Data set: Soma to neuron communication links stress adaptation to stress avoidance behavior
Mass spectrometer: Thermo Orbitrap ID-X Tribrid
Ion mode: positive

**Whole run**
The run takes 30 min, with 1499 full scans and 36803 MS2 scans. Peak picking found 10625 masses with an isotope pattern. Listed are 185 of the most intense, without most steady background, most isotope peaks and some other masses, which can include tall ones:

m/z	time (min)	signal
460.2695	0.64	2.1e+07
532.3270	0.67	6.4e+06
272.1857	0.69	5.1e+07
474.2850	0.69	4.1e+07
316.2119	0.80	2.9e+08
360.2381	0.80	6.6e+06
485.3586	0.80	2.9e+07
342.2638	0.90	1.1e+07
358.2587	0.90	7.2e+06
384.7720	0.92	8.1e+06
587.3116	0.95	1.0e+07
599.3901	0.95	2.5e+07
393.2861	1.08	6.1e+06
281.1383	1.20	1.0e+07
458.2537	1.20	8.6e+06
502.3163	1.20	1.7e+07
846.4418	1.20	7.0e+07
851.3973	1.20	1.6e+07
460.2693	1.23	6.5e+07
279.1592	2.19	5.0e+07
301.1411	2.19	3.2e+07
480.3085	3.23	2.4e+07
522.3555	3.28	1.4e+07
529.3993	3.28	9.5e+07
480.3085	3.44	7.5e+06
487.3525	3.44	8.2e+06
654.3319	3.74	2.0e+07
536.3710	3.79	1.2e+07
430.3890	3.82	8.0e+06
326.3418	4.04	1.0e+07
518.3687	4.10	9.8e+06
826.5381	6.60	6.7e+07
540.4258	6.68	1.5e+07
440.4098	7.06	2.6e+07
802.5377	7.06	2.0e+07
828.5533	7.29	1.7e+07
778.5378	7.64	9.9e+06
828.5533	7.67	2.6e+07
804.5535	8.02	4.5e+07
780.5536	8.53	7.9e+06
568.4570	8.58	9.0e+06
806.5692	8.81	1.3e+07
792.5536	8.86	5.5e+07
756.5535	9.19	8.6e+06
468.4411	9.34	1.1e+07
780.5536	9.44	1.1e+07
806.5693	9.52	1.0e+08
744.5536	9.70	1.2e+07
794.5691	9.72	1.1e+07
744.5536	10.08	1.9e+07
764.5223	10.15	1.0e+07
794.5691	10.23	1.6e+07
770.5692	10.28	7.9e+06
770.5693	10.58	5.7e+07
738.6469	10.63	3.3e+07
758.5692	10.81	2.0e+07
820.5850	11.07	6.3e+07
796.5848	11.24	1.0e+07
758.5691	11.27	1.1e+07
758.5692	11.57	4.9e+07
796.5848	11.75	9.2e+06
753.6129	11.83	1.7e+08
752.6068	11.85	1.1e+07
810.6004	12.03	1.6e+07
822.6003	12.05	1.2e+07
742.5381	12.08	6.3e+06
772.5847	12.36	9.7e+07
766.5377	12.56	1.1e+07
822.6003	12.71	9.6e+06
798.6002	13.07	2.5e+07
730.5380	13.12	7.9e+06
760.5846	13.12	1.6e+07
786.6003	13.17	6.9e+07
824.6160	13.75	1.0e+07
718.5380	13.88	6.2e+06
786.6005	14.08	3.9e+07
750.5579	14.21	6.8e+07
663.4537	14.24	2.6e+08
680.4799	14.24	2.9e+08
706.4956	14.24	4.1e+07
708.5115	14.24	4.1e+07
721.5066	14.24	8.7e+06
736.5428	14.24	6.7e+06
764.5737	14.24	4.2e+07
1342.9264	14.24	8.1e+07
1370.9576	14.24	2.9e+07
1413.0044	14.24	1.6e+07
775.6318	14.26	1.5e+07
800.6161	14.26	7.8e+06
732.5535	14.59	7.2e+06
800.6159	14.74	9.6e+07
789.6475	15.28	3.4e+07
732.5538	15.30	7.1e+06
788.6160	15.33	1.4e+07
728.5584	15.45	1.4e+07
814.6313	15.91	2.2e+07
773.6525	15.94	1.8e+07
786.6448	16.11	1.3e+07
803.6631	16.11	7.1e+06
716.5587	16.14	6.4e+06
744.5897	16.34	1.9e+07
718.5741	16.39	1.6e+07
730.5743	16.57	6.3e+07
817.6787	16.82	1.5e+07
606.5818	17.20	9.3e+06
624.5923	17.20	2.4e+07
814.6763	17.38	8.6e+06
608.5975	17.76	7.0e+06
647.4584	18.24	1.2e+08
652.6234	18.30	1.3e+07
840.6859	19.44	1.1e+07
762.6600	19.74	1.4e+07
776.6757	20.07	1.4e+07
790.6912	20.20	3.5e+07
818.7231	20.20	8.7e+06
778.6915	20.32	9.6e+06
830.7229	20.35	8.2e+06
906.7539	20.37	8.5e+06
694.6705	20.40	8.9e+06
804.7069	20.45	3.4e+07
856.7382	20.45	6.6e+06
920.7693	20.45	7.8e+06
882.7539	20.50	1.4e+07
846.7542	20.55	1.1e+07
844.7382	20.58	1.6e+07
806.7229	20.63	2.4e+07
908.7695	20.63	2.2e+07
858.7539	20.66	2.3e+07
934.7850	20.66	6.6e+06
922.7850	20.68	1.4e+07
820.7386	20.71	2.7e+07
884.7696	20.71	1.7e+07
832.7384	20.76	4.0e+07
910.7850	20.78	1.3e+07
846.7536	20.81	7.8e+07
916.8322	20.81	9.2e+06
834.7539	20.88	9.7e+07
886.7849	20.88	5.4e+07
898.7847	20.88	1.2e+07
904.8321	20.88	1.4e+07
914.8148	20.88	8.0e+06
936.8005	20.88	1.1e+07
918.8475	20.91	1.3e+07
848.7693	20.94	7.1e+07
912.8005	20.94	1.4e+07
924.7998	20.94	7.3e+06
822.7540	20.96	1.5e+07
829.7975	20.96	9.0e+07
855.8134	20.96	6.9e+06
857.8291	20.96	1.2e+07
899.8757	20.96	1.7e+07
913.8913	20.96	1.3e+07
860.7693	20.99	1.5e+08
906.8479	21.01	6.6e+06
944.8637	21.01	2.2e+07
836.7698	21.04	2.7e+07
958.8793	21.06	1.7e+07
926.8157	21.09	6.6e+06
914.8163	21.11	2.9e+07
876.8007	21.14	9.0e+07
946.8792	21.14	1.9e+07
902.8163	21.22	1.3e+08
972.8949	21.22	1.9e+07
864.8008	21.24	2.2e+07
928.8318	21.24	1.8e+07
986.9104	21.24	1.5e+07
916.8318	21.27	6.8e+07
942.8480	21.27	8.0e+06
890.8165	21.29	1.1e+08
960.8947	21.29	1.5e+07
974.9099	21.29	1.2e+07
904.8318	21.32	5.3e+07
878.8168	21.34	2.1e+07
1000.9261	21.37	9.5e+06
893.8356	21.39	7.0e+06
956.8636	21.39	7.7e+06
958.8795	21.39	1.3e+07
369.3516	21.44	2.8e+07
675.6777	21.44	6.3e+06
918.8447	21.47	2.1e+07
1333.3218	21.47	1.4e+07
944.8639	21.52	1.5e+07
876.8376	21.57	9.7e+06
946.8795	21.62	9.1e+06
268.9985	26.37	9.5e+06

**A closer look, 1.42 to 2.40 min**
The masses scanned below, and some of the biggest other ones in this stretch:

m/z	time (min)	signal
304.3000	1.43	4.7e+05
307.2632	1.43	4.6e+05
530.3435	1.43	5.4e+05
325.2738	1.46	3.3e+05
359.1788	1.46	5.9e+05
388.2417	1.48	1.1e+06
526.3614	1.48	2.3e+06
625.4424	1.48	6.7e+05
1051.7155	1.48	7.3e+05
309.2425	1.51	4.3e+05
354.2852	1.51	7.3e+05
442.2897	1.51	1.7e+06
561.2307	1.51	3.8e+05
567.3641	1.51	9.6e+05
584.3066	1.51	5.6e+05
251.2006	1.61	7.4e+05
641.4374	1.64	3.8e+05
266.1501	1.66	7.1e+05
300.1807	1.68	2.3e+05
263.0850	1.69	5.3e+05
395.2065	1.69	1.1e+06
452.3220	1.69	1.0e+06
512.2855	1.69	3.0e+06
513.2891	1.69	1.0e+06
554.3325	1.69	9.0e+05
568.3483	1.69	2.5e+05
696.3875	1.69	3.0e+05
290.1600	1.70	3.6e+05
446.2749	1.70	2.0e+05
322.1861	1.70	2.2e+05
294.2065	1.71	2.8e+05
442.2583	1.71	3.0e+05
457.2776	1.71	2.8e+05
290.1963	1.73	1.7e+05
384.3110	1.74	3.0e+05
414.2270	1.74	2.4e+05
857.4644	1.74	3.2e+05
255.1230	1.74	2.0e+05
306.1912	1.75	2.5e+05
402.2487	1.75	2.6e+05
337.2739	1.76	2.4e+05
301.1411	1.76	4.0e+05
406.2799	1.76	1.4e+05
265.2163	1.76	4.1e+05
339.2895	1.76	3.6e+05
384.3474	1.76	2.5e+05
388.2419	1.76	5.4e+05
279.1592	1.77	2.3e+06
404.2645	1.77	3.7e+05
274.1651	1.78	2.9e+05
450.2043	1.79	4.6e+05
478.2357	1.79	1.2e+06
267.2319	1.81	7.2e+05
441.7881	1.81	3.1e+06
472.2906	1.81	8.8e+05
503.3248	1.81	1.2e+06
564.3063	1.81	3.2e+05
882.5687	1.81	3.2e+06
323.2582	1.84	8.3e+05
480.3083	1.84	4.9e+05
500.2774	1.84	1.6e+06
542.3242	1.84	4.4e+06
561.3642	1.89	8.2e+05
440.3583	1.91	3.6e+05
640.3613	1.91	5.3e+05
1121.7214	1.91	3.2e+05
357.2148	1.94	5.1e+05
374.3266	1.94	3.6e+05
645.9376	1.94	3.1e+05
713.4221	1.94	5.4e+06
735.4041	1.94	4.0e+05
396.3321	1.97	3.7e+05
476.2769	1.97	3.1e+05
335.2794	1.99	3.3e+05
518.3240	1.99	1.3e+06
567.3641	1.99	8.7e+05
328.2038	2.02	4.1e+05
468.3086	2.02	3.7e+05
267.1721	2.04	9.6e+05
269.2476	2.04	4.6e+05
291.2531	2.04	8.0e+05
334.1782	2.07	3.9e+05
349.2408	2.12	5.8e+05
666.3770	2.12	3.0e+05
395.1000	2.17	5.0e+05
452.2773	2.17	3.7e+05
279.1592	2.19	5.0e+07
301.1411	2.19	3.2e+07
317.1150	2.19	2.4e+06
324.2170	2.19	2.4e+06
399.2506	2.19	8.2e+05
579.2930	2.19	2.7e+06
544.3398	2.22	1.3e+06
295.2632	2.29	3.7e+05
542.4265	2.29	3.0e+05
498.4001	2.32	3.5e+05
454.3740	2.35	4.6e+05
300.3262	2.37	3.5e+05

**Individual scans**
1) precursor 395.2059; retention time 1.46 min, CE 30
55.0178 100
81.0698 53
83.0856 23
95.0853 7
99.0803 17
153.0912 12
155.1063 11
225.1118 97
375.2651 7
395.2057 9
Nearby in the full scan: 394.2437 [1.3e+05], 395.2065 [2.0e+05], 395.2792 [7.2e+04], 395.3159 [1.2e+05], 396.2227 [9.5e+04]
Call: Best ion formula, uncertain: C21H31O7+. Estimated probability 0.85. The spectrum may be mixed.
Assigned peaks: m/z 395.2057 precursor; m/z 225.1118 C12H17O4+; m/z 155.1063 C9H15O2+; m/z 153.0912 C9H13O2+; m/z 99.0803 C6H11O+; m/z 95.0853 C7H11+; m/z 83.0856 C6H11+; m/z 81.0698 C6H9+; m/z 55.0178 C3H3O+

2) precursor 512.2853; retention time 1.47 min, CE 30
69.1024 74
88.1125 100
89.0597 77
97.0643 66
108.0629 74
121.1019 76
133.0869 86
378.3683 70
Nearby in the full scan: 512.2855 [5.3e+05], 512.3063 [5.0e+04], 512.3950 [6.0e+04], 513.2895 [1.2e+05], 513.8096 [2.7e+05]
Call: Best ion formula, uncertain: C26H42NO9+. A better scan would help confirm this. Estimated probability 0.80.
Assigned peaks: m/z 121.1019 C9H13+; m/z 97.0643 C6H9O+; m/z 89.0597 C4H9O2+

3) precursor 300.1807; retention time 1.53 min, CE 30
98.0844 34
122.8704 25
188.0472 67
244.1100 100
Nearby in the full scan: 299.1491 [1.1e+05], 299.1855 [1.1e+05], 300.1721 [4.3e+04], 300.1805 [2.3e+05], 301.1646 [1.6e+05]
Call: Best ion formula, uncertain: C15H26NO5+. A better scan would help confirm this. Some main peaks are unassigned, so the spectrum may be mixed.

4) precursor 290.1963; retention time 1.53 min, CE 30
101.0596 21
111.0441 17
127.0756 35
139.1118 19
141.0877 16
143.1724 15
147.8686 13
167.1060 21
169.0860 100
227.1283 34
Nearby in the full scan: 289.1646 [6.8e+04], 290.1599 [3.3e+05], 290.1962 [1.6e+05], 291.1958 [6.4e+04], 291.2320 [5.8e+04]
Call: Best ion formula, uncertain: C14H28NO5+. Some main peaks are unassigned, so the spectrum may be mixed. The spectrum may be mixed.

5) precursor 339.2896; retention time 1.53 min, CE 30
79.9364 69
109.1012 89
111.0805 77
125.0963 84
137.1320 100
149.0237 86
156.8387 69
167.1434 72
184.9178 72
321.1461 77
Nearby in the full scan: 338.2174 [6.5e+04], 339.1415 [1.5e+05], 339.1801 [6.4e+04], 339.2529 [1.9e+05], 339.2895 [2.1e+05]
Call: Best ion formula, uncertain: C21H39O3+. The spectrum may be mixed.

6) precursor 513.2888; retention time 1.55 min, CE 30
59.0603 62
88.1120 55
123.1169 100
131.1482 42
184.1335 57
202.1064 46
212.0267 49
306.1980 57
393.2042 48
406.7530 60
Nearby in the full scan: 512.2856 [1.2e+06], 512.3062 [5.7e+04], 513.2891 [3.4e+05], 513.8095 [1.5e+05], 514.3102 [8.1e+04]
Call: Best ion formula, uncertain: C26H42NO9+. What was isolated is the M+1 isotope of that ion.

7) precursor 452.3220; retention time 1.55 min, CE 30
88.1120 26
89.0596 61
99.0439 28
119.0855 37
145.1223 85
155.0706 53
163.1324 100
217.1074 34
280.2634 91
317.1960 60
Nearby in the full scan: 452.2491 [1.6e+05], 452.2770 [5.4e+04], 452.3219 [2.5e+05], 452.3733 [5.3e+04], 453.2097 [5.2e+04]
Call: Best ion formula, uncertain: C22H46NO8+. A better scan would help confirm this. Estimated probability 0.78. The spectrum may be mixed.
Assigned peaks: m/z 217.1074 C10H17O5+; m/z 163.1324 C8H19O3+; m/z 155.0706 C8H11O3+; m/z 145.1223 C8H17O2+; m/z 119.0855 C9H11+; m/z 99.0439 C5H7O2+; m/z 89.0596 C4H9O2+

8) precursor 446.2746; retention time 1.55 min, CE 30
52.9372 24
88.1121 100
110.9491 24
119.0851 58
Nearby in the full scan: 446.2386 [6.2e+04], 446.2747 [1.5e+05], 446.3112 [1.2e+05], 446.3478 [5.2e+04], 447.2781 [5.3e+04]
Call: Likely formula C22H39NO8 ([M+H]+, ion C22H40NO8+). Estimated probability 0.84. Likely class: Fatty Acyls. A better scan would help confirm this. The spectrum may be mixed.
Assigned peaks: m/z 119.0851 C9H11+; m/z 88.1121 C5H14N+

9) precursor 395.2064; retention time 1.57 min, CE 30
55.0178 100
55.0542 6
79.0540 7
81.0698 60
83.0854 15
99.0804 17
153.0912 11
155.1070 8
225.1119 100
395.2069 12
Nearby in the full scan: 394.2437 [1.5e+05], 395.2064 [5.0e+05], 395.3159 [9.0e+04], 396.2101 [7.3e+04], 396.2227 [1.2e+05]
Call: Best ion formula, uncertain: C21H31O7+. Estimated probability 0.85.
Assigned peaks: m/z 395.2069 precursor; m/z 225.1119 C12H17O4+; m/z 155.1070 C9H15O2+; m/z 153.0912 C9H13O2+; m/z 99.0804 C6H11O+; m/z 83.0854 C6H11+; m/z 81.0698 C6H9+; m/z 79.0540 C6H7+; m/z 55.0542 C4H7+; m/z 55.0178 C3H3O+

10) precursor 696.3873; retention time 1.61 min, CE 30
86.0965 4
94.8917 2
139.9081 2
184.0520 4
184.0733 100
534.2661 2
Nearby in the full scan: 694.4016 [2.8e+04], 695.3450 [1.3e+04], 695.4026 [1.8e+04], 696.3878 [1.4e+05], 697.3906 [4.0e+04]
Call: Best formula C36H50FN7O6 as [M+H]+; not identified further.
Assigned peaks: m/z 86.0965 C5H12N+

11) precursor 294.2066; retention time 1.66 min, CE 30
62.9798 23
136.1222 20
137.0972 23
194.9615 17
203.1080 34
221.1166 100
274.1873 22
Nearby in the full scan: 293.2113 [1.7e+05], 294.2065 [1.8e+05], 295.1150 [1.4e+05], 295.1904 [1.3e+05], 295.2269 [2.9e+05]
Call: Composition C17H28NO3+; not identified further. A better scan would help confirm this. The spectrum may be mixed.

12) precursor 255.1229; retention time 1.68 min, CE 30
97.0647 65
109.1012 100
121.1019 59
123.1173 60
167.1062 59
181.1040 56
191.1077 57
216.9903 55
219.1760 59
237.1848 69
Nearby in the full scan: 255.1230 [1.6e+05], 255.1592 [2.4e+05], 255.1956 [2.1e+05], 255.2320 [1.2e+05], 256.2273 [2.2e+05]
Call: Best ion formula, uncertain: C13H19O5+. A better scan would help confirm this. The spectrum may be mixed.

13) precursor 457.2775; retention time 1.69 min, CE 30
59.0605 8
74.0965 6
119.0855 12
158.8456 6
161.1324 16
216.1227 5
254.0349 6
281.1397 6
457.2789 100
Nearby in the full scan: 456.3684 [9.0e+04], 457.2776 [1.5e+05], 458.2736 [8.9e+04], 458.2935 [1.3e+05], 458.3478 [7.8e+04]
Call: Composition C22H42NaO8+; not identified further. This ion alone may not settle the call.

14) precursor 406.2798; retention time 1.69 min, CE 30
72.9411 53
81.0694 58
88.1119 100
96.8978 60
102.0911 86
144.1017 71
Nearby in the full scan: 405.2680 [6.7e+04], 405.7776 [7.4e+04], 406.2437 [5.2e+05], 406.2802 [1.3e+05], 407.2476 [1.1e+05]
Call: Best ion formula, uncertain: C20H40NO7+. A better scan would help confirm this. Estimated probability 0.87. The spectrum may be mixed.
Assigned peaks: m/z 144.1017 C7H14NO2+; m/z 102.0911 C5H12NO+; m/z 88.1119 C5H14N+; m/z 81.0694 C6H9+

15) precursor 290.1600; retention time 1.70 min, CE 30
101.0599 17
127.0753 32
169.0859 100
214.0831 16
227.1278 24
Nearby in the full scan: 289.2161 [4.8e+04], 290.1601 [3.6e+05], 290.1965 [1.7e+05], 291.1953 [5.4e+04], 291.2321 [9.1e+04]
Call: Composition C13H24NO6+; not identified further. Estimated probability 0.95.
Assigned peaks: m/z 227.1278 C12H19O4+; m/z 214.0831 C10H14O5+•; m/z 169.0859 C9H13O3+; m/z 127.0753 C7H11O2+; m/z 101.0599 C5H9O2+

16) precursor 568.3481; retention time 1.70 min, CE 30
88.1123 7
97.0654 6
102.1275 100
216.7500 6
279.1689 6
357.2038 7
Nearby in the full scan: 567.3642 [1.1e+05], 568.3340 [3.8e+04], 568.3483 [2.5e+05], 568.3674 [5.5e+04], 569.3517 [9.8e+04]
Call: Fragments with one fitting formula: 102.1275 C6H16N+, 88.1123 C5H14N+.

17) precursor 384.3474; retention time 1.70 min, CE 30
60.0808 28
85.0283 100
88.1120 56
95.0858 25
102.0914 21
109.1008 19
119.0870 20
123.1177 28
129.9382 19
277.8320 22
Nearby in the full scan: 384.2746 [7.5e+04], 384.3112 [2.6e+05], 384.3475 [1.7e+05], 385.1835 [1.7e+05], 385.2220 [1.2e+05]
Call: Best ion formula, uncertain: C23H46NO3+. Estimated probability 0.68. The spectrum may be mixed.
Assigned peaks: m/z 109.1008 C8H13+; m/z 102.0914 C5H12NO+; m/z 95.0858 C7H11+; m/z 88.1120 C5H14N+; m/z 85.0283 C4H5O2+; m/z 60.0808 C3H10N+

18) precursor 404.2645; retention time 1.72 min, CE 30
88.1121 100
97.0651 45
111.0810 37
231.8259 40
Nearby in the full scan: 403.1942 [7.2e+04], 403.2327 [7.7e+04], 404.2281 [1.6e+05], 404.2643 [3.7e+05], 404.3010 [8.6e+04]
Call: Best ion formula, uncertain: C20H38NO7+. A better scan would help confirm this. Estimated probability 0.88.
Assigned peaks: m/z 111.0810 C7H11O+; m/z 97.0651 C6H9O+; m/z 88.1121 C5H14N+

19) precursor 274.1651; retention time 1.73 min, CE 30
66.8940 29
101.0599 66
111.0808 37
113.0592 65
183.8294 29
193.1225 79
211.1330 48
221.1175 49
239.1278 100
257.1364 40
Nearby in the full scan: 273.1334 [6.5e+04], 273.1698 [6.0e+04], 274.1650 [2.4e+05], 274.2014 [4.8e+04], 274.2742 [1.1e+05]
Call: Likely formula C13H20O5 ([M+NH4]+, ion C13H24NO5+). Estimated probability 0.95.
Assigned peaks: m/z 239.1278 C13H19O4+; m/z 221.1175 C13H17O3+; m/z 211.1330 C12H19O3+; m/z 193.1225 C12H17O2+; m/z 113.0592 C6H9O2+; m/z 111.0808 C7H11O+; m/z 101.0599 C5H9O2+
Ranked candidates for C13H20O5 [M+NH4]+: 0.19 CC1CC(C)(C2OC(=O)C(C)C(O)C2C)OC1=O; 0.08 CC(=O)C1(C)CC2(O)CC(C)(C(C)=O)OC2(C)O1; 0.73 something else

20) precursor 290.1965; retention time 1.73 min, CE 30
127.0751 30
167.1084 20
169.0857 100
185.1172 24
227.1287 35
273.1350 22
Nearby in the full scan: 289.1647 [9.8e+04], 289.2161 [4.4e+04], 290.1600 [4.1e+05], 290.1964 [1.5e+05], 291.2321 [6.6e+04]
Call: Best ion formula, uncertain: C14H28NO5+. A better scan would help confirm this. Some main peaks are unassigned, so the spectrum may be mixed. The spectrum may be mixed.

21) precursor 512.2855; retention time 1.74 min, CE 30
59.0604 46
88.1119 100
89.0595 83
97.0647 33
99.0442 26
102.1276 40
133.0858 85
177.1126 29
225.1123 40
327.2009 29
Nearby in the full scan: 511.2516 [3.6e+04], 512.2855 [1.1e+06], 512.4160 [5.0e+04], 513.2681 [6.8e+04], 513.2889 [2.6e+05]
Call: Best ion formula, uncertain: C26H42NO9+. Estimated probability 0.81.
Assigned peaks: m/z 327.2009 C14H31O8+; m/z 225.1123 C12H17O4+; m/z 177.1126 C8H17O4+; m/z 133.0858 C6H13O3+; m/z 99.0442 C5H7O2+; m/z 97.0647 C6H9O+; m/z 89.0595 C4H9O2+

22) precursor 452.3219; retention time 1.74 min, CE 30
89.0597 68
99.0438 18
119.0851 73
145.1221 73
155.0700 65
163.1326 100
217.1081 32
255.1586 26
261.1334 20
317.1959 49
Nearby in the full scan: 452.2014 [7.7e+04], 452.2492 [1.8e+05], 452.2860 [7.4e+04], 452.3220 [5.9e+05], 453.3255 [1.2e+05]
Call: Tentatively Bis[2-(2-butoxyethoxy)ethyl] hexandioate, CCCCOCCOCCOC(=O)CCCCC(=O)OCCOCCOCCCC (C22H42O8, [M+NH4]+). Estimated probability 0.66.
Assigned peaks: m/z 163.1326 C8H19O3+; m/z 155.0700 C8H11O3+; m/z 145.1221 C8H17O2+; m/z 119.0851 C9H11+; m/z 99.0438 C5H7O2+; m/z 89.0597 C4H9O2+
Ranked candidates for C22H42O8 [M+NH4]+: 0.66 Bis[2-(2-butoxyethoxy)ethyl] hexandioate, CCCCOCCOCCOC(=O)CCCCC(=O)OCCOCCOCCCC; 0.03 bis[2-(2-butoxyethoxy)ethyl] 2-propylpropanedioate, CCCCOCCOCCOC(=O)C(CCC)C(=O)OCCOCCOCCCC; 0.31 something else

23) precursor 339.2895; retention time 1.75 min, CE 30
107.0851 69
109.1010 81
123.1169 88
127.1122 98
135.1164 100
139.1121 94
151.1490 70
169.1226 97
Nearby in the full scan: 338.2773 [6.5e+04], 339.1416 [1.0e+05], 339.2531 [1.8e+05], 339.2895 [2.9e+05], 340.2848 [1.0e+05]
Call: Likely formula C21H38O3 ([M+H]+, ion C21H39O3+). Estimated probability 0.99.
Assigned peaks: m/z 169.1226 C10H17O2+; m/z 139.1121 C9H15O+; m/z 135.1164 C10H15+; m/z 127.1122 C8H15O+; m/z 123.1169 C9H15+; m/z 109.1010 C8H13+; m/z 107.0851 C8H11+

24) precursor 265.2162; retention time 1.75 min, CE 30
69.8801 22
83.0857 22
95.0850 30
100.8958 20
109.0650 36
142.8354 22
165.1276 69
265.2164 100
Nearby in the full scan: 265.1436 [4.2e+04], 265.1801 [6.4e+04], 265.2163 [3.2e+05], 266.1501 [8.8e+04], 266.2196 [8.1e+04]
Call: Best ion formula, uncertain: C17H29O2+. Estimated probability 0.84.
Assigned peaks: m/z 265.2164 precursor; m/z 165.1276 C11H17O+; m/z 109.0650 C7H9O+; m/z 95.0850 C7H11+; m/z 83.0857 C6H11+
Ranked candidates for C17H28O2 [M+H]+: 0.08 2-cyclohexyl-1-(3,4-dihydro-2H-pyran-5-yl)cyclohexan-1-ol, OC1(C2=COCCC2)CCCCC1C1CCCCC1; 0.03 2-cyclohexyl-1-(3,4-dihydro-2H-pyran-6-yl)cyclohexan-1-ol, OC1(C2=CCCCO2)CCCCC1C1CCCCC1; 0.89 something else

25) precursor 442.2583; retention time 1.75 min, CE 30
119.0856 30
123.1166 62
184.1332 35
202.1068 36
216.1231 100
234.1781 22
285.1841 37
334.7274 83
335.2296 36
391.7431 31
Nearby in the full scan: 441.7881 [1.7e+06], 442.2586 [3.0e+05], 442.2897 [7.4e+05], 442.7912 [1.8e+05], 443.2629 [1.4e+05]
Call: Fragments with one fitting formula: 123.1166 C9H15+, 119.0856 C9H11+. The spectrum may be mixed.

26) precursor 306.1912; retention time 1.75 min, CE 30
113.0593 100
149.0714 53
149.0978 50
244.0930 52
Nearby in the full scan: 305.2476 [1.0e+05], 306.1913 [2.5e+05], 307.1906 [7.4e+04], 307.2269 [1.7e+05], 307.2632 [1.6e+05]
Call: Best ion formula, uncertain: C14H28NO6+. A better scan would help confirm this. Some main peaks are unassigned, so the spectrum may be mixed.

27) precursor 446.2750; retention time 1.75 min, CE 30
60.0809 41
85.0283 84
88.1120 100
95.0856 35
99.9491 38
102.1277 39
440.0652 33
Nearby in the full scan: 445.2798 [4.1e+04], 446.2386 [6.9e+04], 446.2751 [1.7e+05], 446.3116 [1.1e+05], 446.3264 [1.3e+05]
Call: Likely formula C22H39NO8 ([M+H]+, ion C22H40NO8+). Estimated probability 0.84. Likely class: Fatty Acyls. A better scan would help confirm this. The spectrum may be mixed.
Assigned peaks: m/z 102.1277 C6H16N+; m/z 95.0856 C7H11+; m/z 88.1120 C5H14N+; m/z 85.0283 C4H5O2+; m/z 60.0809 C3H10N+

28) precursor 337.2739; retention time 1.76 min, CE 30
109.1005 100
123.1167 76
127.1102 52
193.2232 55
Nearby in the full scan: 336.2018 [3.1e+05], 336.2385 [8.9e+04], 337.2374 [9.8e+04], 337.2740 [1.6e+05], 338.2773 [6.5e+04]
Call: Best ion formula, uncertain: C21H37O3+. Estimated probability 0.89. The spectrum may be mixed.
Assigned peaks: m/z 123.1167 C9H15+; m/z 109.1005 C8H13+

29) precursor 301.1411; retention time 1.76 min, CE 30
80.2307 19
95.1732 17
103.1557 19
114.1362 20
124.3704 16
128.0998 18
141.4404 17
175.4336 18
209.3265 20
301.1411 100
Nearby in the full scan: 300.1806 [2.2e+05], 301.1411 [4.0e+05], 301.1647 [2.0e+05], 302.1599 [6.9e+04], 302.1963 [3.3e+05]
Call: Composition C16H22NaO4+; not identified further. A better scan would help confirm this. Some main peaks are unassigned, so the spectrum may be mixed.

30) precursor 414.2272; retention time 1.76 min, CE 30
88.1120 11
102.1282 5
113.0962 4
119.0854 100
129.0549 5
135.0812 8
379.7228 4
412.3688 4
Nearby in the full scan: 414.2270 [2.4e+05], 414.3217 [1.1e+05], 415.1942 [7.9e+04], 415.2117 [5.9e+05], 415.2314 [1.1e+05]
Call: Composition C24H32NO5+; not identified further. Estimated probability 0.99.
Assigned peaks: m/z 135.0812 C9H11O+; m/z 129.0549 C6H9O3+; m/z 119.0854 C9H11+; m/z 113.0962 C7H13O+

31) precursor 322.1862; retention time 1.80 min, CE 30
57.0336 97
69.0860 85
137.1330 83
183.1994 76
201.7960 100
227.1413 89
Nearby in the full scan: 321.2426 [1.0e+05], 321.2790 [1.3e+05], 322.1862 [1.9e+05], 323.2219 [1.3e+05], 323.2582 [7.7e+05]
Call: Best ion formula, uncertain: C14H28NO7+. This ion alone may not settle the call. Some main peaks are unassigned, so the spectrum may be mixed.

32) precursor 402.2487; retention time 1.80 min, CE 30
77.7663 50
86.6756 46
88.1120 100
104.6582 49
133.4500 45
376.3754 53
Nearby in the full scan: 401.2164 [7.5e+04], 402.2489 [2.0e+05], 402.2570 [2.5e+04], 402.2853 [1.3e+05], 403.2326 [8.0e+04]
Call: Best ion formula, uncertain: C20H36NO7+. A better scan would help confirm this. Some main peaks are unassigned, so the spectrum may be mixed. The spectrum may be mixed.

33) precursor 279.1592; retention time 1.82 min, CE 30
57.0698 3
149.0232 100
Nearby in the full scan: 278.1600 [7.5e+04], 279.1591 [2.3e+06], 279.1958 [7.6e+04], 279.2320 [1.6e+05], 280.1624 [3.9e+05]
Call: Composition C16H23O4+; not identified further. Estimated probability 1.00. Likely class: Benzene and substituted derivatives.
Assigned peaks: m/z 149.0232 C8H5O3+
Ranked candidates for C16H22O4 [M+H]+: 0.32 Dibutyl phthalate, CCCCOC(=O)c1ccccc1C(=O)OCCCC; 0.06 Diisobutyl phthalate, CC(C)COC(=O)c1ccccc1C(=O)OCC(C)C; 0.05 Octyl hydrogen phthalate, CCCCCCCCOC(=O)c1ccccc1C(=O)O; 0.03 Butyl isobutyl phthalate, CCCCOC(=O)c1ccccc1C(=O)OCC(C)C; 0.54 something else

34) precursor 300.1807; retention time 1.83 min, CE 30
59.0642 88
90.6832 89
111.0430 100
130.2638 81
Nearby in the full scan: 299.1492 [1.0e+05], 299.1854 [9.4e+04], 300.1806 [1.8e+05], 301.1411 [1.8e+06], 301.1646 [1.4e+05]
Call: Best ion formula, uncertain: C15H26NO5+. A better scan would help confirm this. Some main peaks are unassigned, so the spectrum may be mixed. The spectrum may be mixed.

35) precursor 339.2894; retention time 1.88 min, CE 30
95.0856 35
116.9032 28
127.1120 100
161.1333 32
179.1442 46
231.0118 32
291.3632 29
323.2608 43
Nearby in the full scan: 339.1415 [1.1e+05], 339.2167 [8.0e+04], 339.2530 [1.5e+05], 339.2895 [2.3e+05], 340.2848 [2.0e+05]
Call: Best ion formula, uncertain: C21H39O3+. May be an in-source fragment. The spectrum may be mixed.

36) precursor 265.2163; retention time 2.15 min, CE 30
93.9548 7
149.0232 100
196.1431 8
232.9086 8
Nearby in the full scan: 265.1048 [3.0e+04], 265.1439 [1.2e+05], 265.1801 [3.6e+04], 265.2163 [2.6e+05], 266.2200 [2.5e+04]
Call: Best ion formula, uncertain: C17H29O2+. A better scan would help confirm this. Some main peaks are unassigned, so the spectrum may be mixed.

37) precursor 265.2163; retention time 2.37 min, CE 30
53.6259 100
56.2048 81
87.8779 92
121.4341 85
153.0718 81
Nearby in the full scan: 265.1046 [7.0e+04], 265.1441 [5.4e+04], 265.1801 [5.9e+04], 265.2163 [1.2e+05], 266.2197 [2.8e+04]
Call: Best ion formula, uncertain: C17H29O2+. This ion alone may not settle the call. Some main peaks are unassigned, so the spectrum may be mixed. The spectrum may be mixed.

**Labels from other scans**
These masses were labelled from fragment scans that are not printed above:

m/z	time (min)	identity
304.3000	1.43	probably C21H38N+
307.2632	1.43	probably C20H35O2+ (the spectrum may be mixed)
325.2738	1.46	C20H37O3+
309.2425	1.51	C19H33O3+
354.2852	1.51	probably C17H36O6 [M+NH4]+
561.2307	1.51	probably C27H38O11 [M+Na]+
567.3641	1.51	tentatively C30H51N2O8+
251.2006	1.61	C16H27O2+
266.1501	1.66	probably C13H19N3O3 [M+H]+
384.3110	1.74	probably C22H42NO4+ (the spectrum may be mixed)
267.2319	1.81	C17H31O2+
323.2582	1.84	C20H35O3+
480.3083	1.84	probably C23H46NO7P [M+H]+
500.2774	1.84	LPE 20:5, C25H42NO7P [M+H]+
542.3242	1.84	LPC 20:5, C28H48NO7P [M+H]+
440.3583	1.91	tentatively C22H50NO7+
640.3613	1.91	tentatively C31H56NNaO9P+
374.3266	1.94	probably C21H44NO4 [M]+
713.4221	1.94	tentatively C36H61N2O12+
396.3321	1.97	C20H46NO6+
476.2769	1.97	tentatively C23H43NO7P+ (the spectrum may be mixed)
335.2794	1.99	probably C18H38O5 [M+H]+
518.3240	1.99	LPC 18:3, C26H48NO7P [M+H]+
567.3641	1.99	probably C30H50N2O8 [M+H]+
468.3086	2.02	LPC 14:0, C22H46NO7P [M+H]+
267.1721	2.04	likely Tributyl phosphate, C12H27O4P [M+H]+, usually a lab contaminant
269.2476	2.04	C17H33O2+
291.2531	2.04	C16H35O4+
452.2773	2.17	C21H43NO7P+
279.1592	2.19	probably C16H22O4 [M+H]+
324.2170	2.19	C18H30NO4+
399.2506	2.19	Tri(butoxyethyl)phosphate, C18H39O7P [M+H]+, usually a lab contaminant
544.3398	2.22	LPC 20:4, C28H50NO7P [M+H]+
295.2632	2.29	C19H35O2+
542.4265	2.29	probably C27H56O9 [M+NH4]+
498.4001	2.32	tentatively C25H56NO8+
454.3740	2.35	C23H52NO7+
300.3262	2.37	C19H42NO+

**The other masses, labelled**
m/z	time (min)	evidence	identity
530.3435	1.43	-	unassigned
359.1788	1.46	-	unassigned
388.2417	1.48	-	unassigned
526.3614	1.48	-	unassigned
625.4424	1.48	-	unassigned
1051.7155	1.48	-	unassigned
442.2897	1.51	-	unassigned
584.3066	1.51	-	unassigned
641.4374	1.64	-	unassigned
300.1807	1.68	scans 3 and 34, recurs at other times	tentatively C15H26NO5+ (the spectrum may be mixed) (perhaps background, or a peak's tail)
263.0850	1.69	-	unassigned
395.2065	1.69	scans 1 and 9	tentatively C21H31O7+ (the spectrum may be mixed)
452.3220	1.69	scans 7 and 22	tentatively Bis[2-(2-butoxyethoxy)ethyl] hexandioate, C22H42O8 [M+NH4]+, usually a lab contaminant
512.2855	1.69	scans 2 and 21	tentatively C26H42NO9+
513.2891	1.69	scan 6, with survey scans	probably an isotope peak of 512.2855
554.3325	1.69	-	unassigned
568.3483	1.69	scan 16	unassigned
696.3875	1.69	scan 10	probably C36H50FN7O6 [M+H]+
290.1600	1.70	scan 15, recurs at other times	C13H24NO6+ (perhaps background, or a peak's tail)
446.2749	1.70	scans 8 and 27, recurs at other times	probably C22H39NO8 [M+H]+ (the spectrum may be mixed) (perhaps background, or a peak's tail)
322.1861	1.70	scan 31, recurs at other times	tentatively C14H28NO7+ (the spectrum may be mixed) (perhaps background, or a peak's tail)
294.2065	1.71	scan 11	probably C17H28NO3+ (the spectrum may be mixed)
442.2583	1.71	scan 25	unassigned
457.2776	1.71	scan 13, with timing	probably [M+Na]+ of the molecule that gives 452.3220 (tentatively Bis[2-(2-butoxyethoxy)ethyl] hexandioate), usually a lab contaminant
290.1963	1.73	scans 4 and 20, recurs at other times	tentatively C14H28NO5+ (the spectrum may be mixed) (perhaps background, or a peak's tail)
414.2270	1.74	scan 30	C24H32NO5+
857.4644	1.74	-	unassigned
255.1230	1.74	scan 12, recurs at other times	tentatively C13H19O5+ (the spectrum may be mixed) (perhaps background, or a peak's tail)
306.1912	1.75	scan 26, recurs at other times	tentatively C14H28NO6+ (the spectrum may be mixed) (perhaps background, or a peak's tail)
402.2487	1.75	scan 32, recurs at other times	tentatively C20H36NO7+ (the spectrum may be mixed) (perhaps background, or a peak's tail)
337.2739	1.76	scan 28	tentatively C21H37O3+ (the spectrum may be mixed)
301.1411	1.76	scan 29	probably C16H22NaO4+ (the spectrum may be mixed)
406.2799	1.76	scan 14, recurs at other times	tentatively C20H40NO7+ (the spectrum may be mixed) (perhaps background, or a peak's tail)
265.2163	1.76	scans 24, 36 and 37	tentatively C17H29O2+
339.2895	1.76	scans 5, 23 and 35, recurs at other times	probably C21H38O3 [M+H]+ (perhaps background, or a peak's tail)
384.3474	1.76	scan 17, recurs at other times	tentatively C23H46NO3+ (the spectrum may be mixed) (perhaps background, or a peak's tail)
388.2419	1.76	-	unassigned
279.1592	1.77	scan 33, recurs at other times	C16H23O4+ (perhaps background, or a peak's tail)
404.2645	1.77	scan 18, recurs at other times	tentatively C20H38NO7+ (perhaps background, or a peak's tail)
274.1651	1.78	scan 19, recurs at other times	probably C13H20O5 [M+NH4]+ (perhaps background, or a peak's tail)
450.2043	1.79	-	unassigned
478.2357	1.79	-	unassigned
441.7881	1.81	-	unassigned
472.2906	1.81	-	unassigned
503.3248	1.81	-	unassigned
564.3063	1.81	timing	probably [M+Na]+ of the molecule that gives 542.3242 (LPC 20:5)
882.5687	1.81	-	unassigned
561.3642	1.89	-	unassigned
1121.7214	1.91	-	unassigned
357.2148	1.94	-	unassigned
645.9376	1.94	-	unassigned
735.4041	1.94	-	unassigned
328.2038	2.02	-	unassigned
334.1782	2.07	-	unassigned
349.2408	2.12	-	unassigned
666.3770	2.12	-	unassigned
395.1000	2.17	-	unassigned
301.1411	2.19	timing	probably [M+Na]+ of the molecule that gives 279.1592 (C16H22O4)
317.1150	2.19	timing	probably [M+K]+ of the molecule that gives 279.1592 (C16H22O4)
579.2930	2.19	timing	probably [2M+Na]+ of the molecule that gives 279.1592 (C16H22O4)

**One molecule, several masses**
- At 1.69 min, 2 masses probably come from one molecule, tentatively Bis[2-(2-butoxyethoxy)ethyl] hexandioate (C22H42O8), usually a lab contaminant: 452.3220 [M+NH4]+ and 457.2776 [M+Na]+.
- At 1.84 min, 2 masses probably come from one molecule, LPC 20:5 (C28H48NO7P): 542.3242 [M+H]+ and 564.3063 [M+Na]+.
- At 2.19 min, 4 masses probably come from one molecule, C16H22O4: 279.1592 [M+H]+, 301.1411 [M+Na]+, 317.1150 [M+K]+ and 579.2930 [2M+Na]+.